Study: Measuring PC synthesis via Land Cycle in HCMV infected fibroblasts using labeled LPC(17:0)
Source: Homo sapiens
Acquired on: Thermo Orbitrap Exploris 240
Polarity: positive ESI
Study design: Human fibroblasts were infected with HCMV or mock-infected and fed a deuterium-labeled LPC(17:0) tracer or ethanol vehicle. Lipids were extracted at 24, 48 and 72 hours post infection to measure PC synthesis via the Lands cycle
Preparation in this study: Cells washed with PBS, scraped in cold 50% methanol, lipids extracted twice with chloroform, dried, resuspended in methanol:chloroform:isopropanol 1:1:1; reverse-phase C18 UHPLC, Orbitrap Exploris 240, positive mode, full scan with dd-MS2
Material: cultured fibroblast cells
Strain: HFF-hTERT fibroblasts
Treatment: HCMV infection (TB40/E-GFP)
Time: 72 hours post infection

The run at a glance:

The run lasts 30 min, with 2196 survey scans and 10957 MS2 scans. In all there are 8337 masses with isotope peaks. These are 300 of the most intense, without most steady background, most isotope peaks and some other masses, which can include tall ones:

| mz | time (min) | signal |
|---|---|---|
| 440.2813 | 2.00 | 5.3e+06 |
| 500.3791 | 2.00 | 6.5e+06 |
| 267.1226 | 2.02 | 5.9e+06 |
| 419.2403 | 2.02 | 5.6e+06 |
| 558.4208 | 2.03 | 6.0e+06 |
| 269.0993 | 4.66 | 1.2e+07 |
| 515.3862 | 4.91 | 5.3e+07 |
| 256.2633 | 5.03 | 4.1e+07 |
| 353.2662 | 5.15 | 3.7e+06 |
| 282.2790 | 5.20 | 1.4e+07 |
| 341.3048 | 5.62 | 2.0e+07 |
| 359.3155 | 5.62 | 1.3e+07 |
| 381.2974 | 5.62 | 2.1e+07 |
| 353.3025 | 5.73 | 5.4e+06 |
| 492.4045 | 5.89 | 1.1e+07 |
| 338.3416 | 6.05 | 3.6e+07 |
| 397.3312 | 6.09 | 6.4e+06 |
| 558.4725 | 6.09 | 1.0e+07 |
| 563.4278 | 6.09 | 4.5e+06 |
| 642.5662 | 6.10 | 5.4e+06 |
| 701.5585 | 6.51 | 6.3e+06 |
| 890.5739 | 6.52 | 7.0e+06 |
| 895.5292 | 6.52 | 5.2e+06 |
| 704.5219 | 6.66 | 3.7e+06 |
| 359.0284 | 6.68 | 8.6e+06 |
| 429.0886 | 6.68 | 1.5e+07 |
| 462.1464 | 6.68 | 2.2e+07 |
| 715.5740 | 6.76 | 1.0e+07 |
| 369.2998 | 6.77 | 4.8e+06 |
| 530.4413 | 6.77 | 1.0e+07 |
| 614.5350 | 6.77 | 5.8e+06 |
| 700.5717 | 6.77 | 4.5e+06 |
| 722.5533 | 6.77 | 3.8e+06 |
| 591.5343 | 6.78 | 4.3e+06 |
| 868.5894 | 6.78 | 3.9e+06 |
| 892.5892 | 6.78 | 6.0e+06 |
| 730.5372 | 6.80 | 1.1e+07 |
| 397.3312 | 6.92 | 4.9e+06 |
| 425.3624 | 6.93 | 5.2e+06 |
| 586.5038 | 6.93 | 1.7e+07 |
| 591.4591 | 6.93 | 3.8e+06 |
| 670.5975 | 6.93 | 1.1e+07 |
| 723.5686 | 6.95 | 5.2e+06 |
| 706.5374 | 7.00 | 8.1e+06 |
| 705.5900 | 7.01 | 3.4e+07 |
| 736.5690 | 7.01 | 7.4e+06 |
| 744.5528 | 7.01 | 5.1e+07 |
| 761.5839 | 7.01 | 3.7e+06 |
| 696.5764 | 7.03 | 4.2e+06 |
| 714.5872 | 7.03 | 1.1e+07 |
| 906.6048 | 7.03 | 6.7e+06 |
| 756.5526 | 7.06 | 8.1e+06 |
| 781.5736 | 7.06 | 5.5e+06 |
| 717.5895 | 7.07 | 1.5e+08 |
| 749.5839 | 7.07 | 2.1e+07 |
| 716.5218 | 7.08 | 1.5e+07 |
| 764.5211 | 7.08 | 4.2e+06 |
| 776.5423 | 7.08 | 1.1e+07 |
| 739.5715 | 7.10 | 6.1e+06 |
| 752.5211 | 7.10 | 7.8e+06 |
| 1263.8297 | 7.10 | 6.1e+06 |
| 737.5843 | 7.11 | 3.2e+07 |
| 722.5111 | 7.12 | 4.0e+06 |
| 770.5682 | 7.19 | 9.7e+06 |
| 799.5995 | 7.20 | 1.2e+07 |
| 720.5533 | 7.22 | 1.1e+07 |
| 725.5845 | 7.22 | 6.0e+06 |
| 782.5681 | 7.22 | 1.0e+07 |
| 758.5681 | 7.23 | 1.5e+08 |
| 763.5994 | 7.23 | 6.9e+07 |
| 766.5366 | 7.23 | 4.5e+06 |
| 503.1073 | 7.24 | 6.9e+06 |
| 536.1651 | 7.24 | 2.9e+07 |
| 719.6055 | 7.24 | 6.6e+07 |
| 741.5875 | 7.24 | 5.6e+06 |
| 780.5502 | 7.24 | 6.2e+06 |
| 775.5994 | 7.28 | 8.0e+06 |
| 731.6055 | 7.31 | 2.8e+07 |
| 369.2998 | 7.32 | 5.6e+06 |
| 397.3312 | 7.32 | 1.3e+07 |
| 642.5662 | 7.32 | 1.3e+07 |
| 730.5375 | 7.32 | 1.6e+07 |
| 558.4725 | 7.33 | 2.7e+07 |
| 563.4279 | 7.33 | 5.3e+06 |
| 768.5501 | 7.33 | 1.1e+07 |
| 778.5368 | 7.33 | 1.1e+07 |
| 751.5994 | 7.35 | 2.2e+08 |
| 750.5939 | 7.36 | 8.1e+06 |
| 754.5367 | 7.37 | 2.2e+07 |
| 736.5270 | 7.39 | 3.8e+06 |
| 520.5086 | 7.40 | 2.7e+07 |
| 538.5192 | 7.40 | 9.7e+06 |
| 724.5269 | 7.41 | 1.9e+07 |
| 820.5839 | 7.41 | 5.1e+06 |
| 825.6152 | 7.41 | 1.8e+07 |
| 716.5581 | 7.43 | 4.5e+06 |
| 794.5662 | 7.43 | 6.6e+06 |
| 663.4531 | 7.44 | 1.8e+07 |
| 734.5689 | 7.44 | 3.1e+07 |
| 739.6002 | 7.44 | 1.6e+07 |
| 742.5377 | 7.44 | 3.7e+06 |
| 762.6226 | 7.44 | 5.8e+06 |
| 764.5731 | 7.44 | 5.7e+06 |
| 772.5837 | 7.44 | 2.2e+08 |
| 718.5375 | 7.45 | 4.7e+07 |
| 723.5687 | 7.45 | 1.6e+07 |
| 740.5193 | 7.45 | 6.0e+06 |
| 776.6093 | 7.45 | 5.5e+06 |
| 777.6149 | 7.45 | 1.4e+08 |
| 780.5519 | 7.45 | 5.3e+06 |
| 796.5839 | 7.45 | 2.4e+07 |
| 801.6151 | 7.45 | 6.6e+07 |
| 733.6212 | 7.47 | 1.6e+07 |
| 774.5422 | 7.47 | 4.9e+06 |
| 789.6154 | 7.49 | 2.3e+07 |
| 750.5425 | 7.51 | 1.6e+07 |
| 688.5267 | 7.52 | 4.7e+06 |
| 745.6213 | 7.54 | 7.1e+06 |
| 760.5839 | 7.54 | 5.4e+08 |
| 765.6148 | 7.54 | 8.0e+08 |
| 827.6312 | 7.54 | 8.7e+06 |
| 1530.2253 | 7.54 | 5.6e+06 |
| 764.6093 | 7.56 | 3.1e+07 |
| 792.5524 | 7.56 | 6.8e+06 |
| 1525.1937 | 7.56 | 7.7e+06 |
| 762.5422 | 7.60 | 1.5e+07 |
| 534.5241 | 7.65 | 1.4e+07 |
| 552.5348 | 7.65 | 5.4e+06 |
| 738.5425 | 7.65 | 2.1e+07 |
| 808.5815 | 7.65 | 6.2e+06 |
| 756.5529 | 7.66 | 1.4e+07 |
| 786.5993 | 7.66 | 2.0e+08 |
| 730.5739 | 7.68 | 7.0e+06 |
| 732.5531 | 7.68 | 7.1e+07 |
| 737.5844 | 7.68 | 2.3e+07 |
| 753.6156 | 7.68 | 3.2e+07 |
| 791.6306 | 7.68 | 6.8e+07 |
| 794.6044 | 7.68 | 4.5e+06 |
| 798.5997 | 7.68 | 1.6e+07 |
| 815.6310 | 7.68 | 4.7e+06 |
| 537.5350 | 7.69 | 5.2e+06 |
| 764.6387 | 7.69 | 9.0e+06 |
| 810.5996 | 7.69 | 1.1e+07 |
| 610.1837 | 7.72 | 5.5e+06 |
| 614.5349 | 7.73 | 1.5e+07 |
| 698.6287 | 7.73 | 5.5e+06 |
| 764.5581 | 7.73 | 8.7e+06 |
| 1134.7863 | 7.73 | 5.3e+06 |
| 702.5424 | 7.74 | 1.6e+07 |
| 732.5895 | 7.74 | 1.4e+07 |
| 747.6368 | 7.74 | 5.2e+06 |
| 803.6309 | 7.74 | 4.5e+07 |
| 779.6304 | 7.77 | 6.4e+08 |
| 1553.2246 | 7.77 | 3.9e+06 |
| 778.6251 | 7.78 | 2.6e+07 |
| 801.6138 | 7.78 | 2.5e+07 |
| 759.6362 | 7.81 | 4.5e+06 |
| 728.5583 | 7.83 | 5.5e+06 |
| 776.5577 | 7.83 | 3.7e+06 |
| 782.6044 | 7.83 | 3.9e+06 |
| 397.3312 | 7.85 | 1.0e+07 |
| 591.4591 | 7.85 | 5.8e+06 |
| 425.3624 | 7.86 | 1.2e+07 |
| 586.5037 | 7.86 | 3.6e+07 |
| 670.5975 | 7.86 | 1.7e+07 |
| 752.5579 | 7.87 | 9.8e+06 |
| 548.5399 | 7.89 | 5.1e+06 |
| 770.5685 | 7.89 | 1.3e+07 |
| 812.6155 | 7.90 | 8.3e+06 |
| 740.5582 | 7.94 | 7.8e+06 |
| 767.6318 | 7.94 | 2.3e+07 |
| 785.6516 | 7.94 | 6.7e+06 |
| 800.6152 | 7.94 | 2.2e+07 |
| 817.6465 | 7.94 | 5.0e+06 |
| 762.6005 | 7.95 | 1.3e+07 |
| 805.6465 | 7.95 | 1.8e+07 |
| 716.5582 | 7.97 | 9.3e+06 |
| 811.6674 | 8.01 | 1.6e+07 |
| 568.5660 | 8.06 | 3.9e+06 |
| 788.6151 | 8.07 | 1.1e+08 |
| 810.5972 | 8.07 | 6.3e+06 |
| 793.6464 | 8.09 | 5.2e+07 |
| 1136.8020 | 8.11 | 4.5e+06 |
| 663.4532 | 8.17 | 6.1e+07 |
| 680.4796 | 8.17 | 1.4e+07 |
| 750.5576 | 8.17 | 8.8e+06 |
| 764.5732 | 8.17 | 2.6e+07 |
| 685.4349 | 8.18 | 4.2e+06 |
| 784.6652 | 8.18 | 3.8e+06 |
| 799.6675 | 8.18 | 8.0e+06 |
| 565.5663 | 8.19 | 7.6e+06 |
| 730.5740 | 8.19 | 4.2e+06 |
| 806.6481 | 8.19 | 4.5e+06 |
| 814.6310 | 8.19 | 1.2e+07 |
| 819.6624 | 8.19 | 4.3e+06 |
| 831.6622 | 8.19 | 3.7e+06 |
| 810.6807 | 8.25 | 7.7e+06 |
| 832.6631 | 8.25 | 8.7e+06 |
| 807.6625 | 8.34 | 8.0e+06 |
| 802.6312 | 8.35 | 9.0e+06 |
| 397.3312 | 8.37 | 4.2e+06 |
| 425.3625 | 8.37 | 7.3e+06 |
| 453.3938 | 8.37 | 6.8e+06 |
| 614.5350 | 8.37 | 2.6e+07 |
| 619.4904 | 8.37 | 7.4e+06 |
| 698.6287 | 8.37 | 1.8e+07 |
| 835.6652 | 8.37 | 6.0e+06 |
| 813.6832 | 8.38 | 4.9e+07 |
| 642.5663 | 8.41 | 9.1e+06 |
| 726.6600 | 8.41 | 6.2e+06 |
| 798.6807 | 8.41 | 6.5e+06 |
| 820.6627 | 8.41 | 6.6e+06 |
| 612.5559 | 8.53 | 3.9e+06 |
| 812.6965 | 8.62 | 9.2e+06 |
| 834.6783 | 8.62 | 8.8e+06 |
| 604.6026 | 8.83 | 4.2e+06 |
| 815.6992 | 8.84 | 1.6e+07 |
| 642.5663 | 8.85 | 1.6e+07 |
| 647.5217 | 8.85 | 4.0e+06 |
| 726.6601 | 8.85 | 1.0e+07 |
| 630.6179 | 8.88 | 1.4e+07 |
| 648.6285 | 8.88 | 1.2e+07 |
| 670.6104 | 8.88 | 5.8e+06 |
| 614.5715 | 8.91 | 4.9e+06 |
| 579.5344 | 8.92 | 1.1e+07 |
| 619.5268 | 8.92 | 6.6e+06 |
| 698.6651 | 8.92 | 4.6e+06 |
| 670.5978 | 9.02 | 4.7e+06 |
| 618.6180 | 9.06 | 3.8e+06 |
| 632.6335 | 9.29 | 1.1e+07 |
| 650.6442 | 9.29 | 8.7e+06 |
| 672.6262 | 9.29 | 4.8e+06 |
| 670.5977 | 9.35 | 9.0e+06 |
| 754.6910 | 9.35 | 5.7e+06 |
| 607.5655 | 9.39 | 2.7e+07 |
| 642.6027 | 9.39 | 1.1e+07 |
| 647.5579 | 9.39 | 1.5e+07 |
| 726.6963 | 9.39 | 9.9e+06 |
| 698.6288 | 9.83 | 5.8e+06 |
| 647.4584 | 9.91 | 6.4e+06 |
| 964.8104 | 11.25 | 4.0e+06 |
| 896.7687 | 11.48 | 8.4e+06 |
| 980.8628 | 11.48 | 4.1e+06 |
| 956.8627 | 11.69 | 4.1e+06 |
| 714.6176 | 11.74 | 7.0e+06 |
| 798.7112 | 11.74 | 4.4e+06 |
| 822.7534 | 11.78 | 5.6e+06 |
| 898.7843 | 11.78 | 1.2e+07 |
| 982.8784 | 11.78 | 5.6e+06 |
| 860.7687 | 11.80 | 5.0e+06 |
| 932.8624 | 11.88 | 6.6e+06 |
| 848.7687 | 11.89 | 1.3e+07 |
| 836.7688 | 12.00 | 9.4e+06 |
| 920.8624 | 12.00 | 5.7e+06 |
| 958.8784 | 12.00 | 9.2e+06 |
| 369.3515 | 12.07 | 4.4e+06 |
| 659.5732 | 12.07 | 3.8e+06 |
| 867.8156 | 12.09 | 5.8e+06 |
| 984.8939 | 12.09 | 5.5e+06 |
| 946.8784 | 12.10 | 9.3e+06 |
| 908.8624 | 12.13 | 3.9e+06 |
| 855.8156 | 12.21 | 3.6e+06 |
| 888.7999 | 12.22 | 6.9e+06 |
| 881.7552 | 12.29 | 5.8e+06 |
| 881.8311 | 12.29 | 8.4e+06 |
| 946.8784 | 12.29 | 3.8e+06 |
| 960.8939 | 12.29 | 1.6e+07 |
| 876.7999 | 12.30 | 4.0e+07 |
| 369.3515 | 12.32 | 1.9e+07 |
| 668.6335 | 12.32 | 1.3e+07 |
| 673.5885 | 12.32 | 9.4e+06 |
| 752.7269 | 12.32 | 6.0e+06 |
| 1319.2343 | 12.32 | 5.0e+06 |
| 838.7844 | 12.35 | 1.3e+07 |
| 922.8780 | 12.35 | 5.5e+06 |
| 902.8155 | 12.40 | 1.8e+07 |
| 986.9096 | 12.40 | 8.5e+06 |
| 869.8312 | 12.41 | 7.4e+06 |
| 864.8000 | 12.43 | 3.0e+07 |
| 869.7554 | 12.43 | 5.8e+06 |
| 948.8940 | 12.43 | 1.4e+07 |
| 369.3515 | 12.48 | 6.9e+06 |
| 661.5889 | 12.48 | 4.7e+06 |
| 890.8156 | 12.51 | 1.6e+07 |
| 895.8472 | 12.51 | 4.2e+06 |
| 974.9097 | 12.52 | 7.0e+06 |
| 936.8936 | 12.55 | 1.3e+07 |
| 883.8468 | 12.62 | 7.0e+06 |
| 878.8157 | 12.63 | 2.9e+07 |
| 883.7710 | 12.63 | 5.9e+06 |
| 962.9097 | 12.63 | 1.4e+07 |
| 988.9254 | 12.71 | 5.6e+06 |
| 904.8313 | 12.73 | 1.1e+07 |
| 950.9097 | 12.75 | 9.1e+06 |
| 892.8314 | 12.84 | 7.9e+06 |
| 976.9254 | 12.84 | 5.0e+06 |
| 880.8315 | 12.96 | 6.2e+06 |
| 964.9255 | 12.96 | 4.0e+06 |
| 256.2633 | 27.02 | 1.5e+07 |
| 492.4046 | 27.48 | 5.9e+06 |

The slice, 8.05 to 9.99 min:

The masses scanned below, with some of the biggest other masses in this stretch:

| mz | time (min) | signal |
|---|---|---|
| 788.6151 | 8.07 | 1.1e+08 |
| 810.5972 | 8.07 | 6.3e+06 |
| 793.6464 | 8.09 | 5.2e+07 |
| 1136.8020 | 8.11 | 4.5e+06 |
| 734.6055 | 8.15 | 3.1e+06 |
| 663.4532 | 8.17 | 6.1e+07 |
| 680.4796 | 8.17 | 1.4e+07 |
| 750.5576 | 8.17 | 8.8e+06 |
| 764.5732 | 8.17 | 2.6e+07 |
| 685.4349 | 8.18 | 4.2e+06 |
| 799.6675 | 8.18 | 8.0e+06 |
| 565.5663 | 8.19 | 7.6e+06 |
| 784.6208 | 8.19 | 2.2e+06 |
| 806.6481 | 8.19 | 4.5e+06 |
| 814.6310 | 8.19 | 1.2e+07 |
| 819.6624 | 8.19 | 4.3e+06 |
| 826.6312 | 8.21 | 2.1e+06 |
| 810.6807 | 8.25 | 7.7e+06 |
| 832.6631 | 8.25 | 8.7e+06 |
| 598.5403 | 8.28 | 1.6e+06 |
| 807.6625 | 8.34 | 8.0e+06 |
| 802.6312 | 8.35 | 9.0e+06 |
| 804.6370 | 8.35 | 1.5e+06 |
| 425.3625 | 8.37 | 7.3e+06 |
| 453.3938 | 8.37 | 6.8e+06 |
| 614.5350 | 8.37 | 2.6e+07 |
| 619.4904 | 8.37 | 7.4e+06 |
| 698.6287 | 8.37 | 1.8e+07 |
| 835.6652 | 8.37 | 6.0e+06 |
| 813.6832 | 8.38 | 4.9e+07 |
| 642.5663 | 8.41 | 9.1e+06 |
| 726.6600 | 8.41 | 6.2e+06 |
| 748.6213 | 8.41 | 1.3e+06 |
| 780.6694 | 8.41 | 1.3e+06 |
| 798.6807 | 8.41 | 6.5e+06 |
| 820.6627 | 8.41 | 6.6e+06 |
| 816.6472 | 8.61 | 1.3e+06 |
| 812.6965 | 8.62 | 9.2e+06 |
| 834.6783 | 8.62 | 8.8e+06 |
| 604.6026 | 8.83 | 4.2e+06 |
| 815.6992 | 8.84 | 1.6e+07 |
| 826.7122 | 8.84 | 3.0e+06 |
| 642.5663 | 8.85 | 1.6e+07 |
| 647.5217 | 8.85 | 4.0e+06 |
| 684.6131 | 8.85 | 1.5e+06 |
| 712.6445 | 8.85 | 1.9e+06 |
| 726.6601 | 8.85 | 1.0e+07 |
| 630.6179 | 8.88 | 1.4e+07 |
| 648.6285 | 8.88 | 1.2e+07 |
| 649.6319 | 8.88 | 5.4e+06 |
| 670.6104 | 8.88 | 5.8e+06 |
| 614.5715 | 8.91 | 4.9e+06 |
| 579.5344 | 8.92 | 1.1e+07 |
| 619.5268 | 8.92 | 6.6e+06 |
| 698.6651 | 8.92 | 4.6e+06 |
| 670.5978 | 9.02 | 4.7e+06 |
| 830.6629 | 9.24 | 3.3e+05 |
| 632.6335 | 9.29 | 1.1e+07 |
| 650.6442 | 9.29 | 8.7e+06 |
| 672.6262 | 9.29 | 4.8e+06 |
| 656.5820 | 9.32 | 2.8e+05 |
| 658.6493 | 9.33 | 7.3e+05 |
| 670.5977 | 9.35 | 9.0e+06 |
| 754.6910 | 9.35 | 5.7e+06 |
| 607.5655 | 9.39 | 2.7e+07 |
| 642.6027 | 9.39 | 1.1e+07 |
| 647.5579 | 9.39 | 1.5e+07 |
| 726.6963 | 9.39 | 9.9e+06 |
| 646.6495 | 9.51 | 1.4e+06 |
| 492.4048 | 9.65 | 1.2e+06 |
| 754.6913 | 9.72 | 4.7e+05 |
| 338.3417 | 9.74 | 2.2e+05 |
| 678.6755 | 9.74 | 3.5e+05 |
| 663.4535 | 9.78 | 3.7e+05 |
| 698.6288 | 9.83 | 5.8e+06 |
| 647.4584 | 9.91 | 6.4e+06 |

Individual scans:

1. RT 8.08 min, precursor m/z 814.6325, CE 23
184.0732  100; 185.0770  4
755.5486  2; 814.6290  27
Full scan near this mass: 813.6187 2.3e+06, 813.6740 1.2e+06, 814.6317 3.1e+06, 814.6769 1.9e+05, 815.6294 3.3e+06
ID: Fragments are those of a phosphatidylcholine. Mass fits PC 38:2, C46H88NO8P, as [M+H]+.

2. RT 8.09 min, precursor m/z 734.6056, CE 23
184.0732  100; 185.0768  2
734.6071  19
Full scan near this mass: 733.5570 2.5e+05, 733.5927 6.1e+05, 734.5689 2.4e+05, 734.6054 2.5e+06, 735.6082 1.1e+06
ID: Ion C41H85NO7P+, likely [M+H]+ of C41H84NO7P; structure open. Likely class: Glycerophospholipids.

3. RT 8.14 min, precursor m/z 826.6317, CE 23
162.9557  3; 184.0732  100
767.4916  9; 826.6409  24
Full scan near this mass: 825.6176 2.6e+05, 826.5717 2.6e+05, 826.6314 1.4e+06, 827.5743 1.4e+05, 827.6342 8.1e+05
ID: The ion is C47H89NO8P+. Likely class: Glycerophospholipids.

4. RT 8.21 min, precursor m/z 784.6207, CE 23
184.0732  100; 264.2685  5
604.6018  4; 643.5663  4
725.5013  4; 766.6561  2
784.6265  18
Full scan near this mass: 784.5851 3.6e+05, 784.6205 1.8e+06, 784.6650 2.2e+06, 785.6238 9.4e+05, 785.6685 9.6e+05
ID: Assigned product ions: 604.6018 C40H78NO2+, 264.2685 C18H34N+, 184.0732 C5H15NO4P+. Ion C45H87NO7P+, likely [M+H]+ of C45H86NO7P; structure open. Likely class: Glycerophospholipids.

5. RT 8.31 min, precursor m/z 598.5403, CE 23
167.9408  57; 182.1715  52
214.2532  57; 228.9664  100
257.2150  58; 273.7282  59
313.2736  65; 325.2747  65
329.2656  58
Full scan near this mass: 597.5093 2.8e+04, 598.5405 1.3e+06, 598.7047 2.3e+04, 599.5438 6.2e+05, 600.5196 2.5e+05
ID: Fragments: 313.2736 C19H37O3+, 214.2532 C14H32N+. Best ion formula, uncertain: C36H72NO5+.

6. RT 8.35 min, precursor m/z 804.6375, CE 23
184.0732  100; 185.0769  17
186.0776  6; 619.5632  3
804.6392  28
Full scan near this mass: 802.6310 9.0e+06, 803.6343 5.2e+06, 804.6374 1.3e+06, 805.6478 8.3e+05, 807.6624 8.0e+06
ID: Likely the lipid PC 37:1 (C45H88NO8P, [M+H]+). What was isolated is the M+2 isotope of that ion.

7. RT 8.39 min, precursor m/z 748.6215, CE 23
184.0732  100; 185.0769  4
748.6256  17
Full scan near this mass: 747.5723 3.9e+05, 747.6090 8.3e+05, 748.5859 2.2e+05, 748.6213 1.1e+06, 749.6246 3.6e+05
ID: [M+H]+ of PC O-34:0, C42H86NO7P.

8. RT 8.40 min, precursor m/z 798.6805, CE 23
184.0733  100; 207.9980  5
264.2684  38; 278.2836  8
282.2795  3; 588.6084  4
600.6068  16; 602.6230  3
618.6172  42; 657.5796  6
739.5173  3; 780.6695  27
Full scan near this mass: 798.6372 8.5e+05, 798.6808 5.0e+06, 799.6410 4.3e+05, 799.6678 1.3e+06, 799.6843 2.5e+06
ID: Fragments: 780.6695 C47H90NO7+, 618.6172 C41H80NO2+, 600.6068 C41H78NO+, 588.6084 C40H78NO+, 278.2836 C19H36N+, 264.2684 C18H34N+. HexCer 18:1;O2/23:0, C47H91NO8, [M+H]+; hexosylceramide by its class-specific fragments.

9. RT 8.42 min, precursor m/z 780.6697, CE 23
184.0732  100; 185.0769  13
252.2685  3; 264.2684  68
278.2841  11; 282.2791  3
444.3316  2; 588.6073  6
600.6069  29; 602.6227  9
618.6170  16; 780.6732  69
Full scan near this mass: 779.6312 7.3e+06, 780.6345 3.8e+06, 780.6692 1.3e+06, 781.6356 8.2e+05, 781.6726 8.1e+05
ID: Comes out with scan 8, and the two masses fit one molecule, C47H91NO8, as [M+H]+ there and [M+H-H2O]+ here. Going by this scan only: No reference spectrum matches. No confident formula. The spectrum may be mixed.

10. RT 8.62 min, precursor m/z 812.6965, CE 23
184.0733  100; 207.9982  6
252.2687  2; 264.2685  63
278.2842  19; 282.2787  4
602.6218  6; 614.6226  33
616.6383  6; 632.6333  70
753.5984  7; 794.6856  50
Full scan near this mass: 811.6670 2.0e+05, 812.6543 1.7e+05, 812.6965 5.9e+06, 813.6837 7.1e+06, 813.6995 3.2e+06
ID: Fragments: 794.6856 C48H92NO7+, 632.6333 C42H82NO2+, 264.2685 C18H34N+. hexosylceramide; HexCer 42:1;O2; C48H93NO8; [M+H]+.

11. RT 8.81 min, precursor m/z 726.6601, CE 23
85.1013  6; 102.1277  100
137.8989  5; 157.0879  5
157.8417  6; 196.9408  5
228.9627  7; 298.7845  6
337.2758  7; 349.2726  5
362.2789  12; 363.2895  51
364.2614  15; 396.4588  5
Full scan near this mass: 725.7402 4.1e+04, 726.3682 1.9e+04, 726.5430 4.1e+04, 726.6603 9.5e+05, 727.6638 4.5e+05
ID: Assigned product ions: 363.2895 C23H39O3+, 85.1013 C6H13+. Best ion formula, uncertain: C44H88NO6+.

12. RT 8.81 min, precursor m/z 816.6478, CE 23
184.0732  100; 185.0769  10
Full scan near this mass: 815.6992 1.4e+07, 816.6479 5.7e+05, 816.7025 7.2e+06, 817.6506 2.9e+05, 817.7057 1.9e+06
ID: Ion C46H91NO8P+, likely [M+H]+ of C46H90NO8P; structure open. Likely class: Glycerophospholipids. This scan alone may not settle the call. The spectrum may be mixed.

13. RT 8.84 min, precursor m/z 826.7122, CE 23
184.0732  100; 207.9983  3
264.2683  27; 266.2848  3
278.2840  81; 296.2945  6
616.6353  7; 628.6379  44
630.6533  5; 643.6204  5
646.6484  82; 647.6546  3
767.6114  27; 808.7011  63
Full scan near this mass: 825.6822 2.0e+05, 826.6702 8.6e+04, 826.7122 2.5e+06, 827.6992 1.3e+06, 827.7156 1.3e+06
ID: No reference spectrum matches. No confident formula. Mass differences fit H2O to 808.7011, C6H12O6 to 646.6484.

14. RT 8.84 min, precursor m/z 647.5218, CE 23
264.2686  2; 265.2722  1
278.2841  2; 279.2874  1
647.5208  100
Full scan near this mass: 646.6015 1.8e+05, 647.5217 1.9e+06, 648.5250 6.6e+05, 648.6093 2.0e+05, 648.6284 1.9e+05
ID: The ion is C38H72NaO6+. Another ion of the same compound would help confirm this.

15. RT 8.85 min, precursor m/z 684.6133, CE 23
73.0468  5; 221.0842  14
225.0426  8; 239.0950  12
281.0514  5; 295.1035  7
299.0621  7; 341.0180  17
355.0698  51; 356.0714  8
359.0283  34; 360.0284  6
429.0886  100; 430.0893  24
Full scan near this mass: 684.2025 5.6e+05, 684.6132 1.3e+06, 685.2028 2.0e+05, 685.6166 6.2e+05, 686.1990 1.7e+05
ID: Reads as siloxane background ion.

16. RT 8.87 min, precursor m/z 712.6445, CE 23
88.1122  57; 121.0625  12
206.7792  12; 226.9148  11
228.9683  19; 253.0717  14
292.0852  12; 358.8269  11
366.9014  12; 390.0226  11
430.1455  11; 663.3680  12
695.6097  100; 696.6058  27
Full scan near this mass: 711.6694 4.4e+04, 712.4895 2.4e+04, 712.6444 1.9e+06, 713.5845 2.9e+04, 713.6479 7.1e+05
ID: Best ion formula, uncertain: C43H86NO6+. This scan alone may not settle the call.

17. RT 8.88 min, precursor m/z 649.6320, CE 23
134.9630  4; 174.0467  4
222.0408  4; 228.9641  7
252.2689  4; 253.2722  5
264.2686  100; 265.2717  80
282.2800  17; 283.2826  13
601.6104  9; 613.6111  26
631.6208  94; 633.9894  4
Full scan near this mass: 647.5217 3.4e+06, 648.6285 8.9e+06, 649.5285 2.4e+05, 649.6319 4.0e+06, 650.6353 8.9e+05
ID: The ion is C42H82NO3+. What was isolated is the M+1 isotope of that ion.

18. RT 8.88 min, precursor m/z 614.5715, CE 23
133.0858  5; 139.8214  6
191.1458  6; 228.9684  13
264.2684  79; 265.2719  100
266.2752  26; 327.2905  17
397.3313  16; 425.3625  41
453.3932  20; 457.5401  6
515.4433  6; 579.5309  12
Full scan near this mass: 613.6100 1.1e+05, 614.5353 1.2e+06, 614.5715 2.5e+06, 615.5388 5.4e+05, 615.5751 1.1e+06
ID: Best ion formula, uncertain: C37H76NO5+. Much of the strong signal is not assigned to this ion.

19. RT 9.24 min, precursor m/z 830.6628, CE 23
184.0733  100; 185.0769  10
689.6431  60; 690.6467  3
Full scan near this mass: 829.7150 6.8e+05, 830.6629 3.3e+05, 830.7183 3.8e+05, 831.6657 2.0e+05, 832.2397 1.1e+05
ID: Peaks explained: 689.6431 C45H85O4+, 184.0733 C5H15NO4P+. The ion is C47H93NO8P+. Likely class: Glycerophospholipids.

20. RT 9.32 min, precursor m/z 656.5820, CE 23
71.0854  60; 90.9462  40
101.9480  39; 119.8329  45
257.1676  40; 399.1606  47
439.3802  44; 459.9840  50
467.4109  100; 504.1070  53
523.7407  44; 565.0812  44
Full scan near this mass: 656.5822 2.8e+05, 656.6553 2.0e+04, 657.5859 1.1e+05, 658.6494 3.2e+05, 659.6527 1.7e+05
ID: Lipid: TG 36:0 (C39H74O6, [M+NH4]+).

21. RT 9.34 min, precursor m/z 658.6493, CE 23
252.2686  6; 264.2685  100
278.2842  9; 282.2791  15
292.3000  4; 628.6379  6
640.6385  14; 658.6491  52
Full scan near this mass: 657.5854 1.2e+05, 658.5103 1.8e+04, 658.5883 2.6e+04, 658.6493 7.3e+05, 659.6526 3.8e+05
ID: Peaks explained: 640.6385 C44H82NO+, 282.2791 C18H36NO+, 264.2685 C18H34N+. The fragments point to ceramide: Cer 18:1;O2/26:1, C44H85NO3, [M+H-H2O]+.

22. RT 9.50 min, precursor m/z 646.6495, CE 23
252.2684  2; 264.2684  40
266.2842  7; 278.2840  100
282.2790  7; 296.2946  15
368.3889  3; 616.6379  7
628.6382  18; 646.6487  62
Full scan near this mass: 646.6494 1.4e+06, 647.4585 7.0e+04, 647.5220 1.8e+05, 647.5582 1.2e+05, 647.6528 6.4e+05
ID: Assigned ions: 628.6382 C43H82NO+, 296.2946 C19H38NO+, 278.2840 C19H36N+, 264.2684 C18H34N+. The ion is C43H84NO2+. Likely class: Sphingolipids.

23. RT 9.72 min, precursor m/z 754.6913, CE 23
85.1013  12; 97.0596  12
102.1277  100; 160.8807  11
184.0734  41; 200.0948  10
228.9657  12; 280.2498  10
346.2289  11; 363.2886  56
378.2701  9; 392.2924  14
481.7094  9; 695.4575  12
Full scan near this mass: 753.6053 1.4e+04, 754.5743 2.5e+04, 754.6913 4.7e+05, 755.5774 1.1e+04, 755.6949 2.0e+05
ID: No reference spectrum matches. No confident formula.

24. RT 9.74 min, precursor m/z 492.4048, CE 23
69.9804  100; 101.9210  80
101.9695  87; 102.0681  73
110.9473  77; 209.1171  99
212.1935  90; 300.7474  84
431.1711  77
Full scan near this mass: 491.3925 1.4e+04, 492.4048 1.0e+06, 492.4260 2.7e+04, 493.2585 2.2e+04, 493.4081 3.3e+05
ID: Best ion formula, uncertain: C30H54NO4+. This scan alone may not settle the call. Much of the strong signal is not assigned to this ion.

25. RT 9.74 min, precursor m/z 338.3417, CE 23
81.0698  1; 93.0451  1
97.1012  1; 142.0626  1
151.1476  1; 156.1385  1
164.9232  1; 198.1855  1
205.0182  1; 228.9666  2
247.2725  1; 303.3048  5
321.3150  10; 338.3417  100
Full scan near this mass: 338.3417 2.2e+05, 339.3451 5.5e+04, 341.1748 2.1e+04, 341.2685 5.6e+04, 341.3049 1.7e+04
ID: Assigned ions: 321.3150 C22H41O+, 303.3048 C22H39+. Ion C22H44NO+, likely [M+H]+ of C22H43NO; structure open.

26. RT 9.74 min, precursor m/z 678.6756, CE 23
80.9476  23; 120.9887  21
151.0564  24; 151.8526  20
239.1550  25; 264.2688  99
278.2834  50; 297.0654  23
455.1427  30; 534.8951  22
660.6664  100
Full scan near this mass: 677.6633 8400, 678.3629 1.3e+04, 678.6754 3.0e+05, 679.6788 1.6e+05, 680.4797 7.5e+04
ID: Likely the lipid Cer 44:1;O2 (C44H87NO3, [M+H]+).

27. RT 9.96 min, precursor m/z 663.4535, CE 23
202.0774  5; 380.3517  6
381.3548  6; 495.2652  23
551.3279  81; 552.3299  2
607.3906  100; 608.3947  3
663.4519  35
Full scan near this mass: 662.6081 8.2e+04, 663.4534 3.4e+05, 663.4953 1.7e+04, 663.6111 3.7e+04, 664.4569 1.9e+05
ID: Assigned ions: 607.3906 C38H56O4P+, 551.3279 C34H48O4P+, 495.2652 C30H40O4P+. Likely Tris(2,4-di-tert-butylphenyl)phosphate, CC(C)(C)c1ccc(OP(=O)(Oc2ccc(C(C)(C)C)cc2C(C)(C)C)Oc2ccc(C(C)(C)C)cc2C(C)(C)C)c(C(C)(C)C)c1 (C42H63O4P, [M+H]+). Likely class: Organic phosphoric acids and derivatives.
Possible structures for C42H63O4P [M+H]+ (probability):
Tris(2,4-di-tert-butylphenyl)phosphate, CC(C)(C)c1ccc(OP(=O)(Oc2ccc(C(C)(C)C)cc2C(C)(C)C)Oc2ccc(C(C)(C)C)cc2C(C)(C)C)c(C(C)(C)C)c1, p=0.78
none of these, p=0.22

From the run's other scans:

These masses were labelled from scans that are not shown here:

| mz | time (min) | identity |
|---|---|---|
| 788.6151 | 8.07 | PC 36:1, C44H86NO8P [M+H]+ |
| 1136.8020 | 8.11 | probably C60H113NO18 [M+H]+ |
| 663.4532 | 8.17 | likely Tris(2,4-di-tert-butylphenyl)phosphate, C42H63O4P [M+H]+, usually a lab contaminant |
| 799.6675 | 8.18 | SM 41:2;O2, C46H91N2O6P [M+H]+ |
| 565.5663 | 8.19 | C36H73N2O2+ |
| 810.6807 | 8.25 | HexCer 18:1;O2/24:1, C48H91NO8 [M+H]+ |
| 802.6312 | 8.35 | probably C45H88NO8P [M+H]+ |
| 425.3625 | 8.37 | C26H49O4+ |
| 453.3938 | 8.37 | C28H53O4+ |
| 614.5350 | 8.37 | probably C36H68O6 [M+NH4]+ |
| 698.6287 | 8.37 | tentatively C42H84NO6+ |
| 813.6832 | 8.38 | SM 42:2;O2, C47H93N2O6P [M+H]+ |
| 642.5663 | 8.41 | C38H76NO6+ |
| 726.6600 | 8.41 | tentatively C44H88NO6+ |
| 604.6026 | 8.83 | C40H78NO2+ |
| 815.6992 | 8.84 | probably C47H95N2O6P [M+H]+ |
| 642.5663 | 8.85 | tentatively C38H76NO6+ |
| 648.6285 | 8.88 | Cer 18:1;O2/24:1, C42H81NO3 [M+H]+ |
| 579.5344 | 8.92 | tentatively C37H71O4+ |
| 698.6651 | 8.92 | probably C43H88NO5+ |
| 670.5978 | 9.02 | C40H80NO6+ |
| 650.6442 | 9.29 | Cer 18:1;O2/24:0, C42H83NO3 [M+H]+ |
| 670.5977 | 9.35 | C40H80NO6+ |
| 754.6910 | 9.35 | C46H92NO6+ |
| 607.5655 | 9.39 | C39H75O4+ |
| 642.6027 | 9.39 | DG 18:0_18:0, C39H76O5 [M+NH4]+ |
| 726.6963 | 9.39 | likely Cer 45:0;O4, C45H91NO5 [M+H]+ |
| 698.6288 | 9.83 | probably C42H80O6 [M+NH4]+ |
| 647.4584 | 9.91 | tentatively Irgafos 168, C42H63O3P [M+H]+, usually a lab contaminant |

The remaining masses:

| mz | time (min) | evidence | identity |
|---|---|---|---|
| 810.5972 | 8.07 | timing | probably [M+Na]+ of the molecule that gives 788.6151 (PC 36:1) |
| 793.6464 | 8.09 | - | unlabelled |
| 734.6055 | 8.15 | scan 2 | probably C41H84NO7P [M+H]+ |
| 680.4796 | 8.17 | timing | probably [M+NH4]+ of the molecule that gives 663.4532 (likely Tris(2,4-di-tert-butylphenyl)phosphate), usually a lab contaminant |
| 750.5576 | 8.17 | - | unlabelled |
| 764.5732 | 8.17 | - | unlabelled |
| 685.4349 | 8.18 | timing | probably [M+Na]+ of the molecule that gives 663.4532 (likely Tris(2,4-di-tert-butylphenyl)phosphate), usually a lab contaminant |
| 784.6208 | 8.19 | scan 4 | probably C45H86NO7P [M+H]+ |
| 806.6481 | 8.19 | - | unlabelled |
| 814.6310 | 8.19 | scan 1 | PC 38:2, C46H88NO8P [M+H]+ |
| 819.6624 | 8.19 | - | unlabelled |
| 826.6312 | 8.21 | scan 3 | C47H89NO8P+ |
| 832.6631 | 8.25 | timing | probably [M+Na]+ of the molecule that gives 810.6807 (HexCer 18:1;O2/24:1) |
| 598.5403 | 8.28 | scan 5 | tentatively C36H72NO5+ |
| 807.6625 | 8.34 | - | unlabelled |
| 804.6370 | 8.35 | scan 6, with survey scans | probably an isotope peak of 802.6312 |
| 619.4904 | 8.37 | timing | probably [M+Na]+ of the molecule that gives 614.5350 (C36H68O6) |
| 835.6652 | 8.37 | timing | probably [M+Na]+ of the molecule that gives 813.6832 (SM 42:2;O2) |
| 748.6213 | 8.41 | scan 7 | PC O-34:0, C42H86NO7P [M+H]+ |
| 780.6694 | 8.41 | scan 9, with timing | probably [M+H-H2O]+ of the molecule that gives 798.6807 (HexCer 18:1;O2/23:0) |
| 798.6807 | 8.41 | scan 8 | HexCer 18:1;O2/23:0, C47H91NO8 [M+H]+ |
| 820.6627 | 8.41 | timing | probably [M+Na]+ of the molecule that gives 798.6807 (HexCer 18:1;O2/23:0) |
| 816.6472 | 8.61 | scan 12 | probably C46H90NO8P [M+H]+ (the spectrum may be mixed) |
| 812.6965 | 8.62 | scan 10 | HexCer 42:1;O2, C48H93NO8 [M+H]+ |
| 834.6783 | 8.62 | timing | probably [M+Na]+ of the molecule that gives 812.6965 (HexCer 42:1;O2) |
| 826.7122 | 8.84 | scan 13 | unlabelled |
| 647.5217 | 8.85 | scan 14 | probably C38H72NaO6+ |
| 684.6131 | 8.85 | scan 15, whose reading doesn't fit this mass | unlabelled |
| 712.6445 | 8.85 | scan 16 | tentatively C43H86NO6+ |
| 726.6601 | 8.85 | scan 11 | tentatively C44H88NO6+ |
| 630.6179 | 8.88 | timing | probably [M+H-H2O]+ of the molecule that gives 648.6285 (Cer 18:1;O2/24:1) |
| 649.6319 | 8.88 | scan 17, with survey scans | probably an isotope peak of 648.6285 |
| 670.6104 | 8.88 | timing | probably [M+Na]+ of the molecule that gives 648.6285 (Cer 18:1;O2/24:1) |
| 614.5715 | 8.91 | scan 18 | tentatively C37H76NO5+ (the spectrum may be mixed) |
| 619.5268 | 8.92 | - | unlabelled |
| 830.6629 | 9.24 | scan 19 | C47H93NO8P+ |
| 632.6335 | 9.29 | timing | probably [M+H-H2O]+ of the molecule that gives 650.6442 (Cer 18:1;O2/24:0) |
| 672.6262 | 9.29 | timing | probably [M+Na]+ of the molecule that gives 650.6442 (Cer 18:1;O2/24:0) |
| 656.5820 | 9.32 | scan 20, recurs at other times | TG 36:0, C39H74O6 [M+NH4]+ (perhaps background, or a peak's tail) |
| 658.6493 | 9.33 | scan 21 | Cer 18:1;O2/26:1, C44H85NO3 [M+H-H2O]+ |
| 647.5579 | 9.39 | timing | probably [M+Na]+ of the molecule that gives 642.6027 (DG 18:0_18:0) |
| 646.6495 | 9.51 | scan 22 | C43H84NO2+ |
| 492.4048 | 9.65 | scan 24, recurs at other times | tentatively C30H54NO4+ (the spectrum may be mixed) (perhaps background, or a peak's tail) |
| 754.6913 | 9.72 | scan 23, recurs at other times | unlabelled (perhaps background, or a peak's tail) |
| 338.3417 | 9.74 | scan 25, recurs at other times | probably C22H43NO [M+H]+ (perhaps background, or a peak's tail) |
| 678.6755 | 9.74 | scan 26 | likely Cer 44:1;O2, C44H87NO3 [M+H]+ |
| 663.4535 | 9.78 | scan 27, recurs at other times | likely Tris(2,4-di-tert-butylphenyl)phosphate, C42H63O4P [M+H]+, usually a lab contaminant (perhaps background, or a peak's tail) |

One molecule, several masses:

- At 8.07 min, 2 masses probably come from one molecule, PC 36:1 (C44H86NO8P): 788.6151 [M+H]+ and 810.5972 [M+Na]+.
- At 8.17 min, 3 masses probably come from one molecule, likely Tris(2,4-di-tert-butylphenyl)phosphate (C42H63O4P), usually a lab contaminant: 663.4532 [M+H]+, 685.4349 [M+Na]+ and 680.4796 [M+NH4]+.
- At 8.25 min, 2 masses probably come from one molecule, HexCer 18:1;O2/24:1 (C48H91NO8): 810.6807 [M+H]+ and 832.6631 [M+Na]+.
- At 8.37 min, 2 masses probably come from one molecule, C36H68O6: 614.5350 [M+NH4]+ and 619.4904 [M+Na]+.
- At 8.38 min, 2 masses probably come from one molecule, SM 42:2;O2 (C47H93N2O6P): 813.6832 [M+H]+ and 835.6652 [M+Na]+.
- At 8.41 min, 3 masses probably come from one molecule, HexCer 18:1;O2/23:0 (C47H91NO8): 798.6807 [M+H]+, 820.6627 [M+Na]+ and 780.6694 [M+H-H2O]+.
- At 8.62 min, 2 masses probably come from one molecule, HexCer 42:1;O2 (C48H93NO8): 812.6965 [M+H]+ and 834.6783 [M+Na]+.
- At 8.88 min, 3 masses probably come from one molecule, Cer 18:1;O2/24:1 (C42H81NO3): 648.6285 [M+H]+, 670.6104 [M+Na]+ and 630.6179 [M+H-H2O]+.
- At 9.29 min, 3 masses probably come from one molecule, Cer 18:1;O2/24:0 (C42H83NO3): 650.6442 [M+H]+, 672.6262 [M+Na]+ and 632.6335 [M+H-H2O]+.
- At 9.39 min, 2 masses probably come from one molecule, DG 18:0_18:0 (C39H76O5): 642.6027 [M+NH4]+ and 647.5579 [M+Na]+.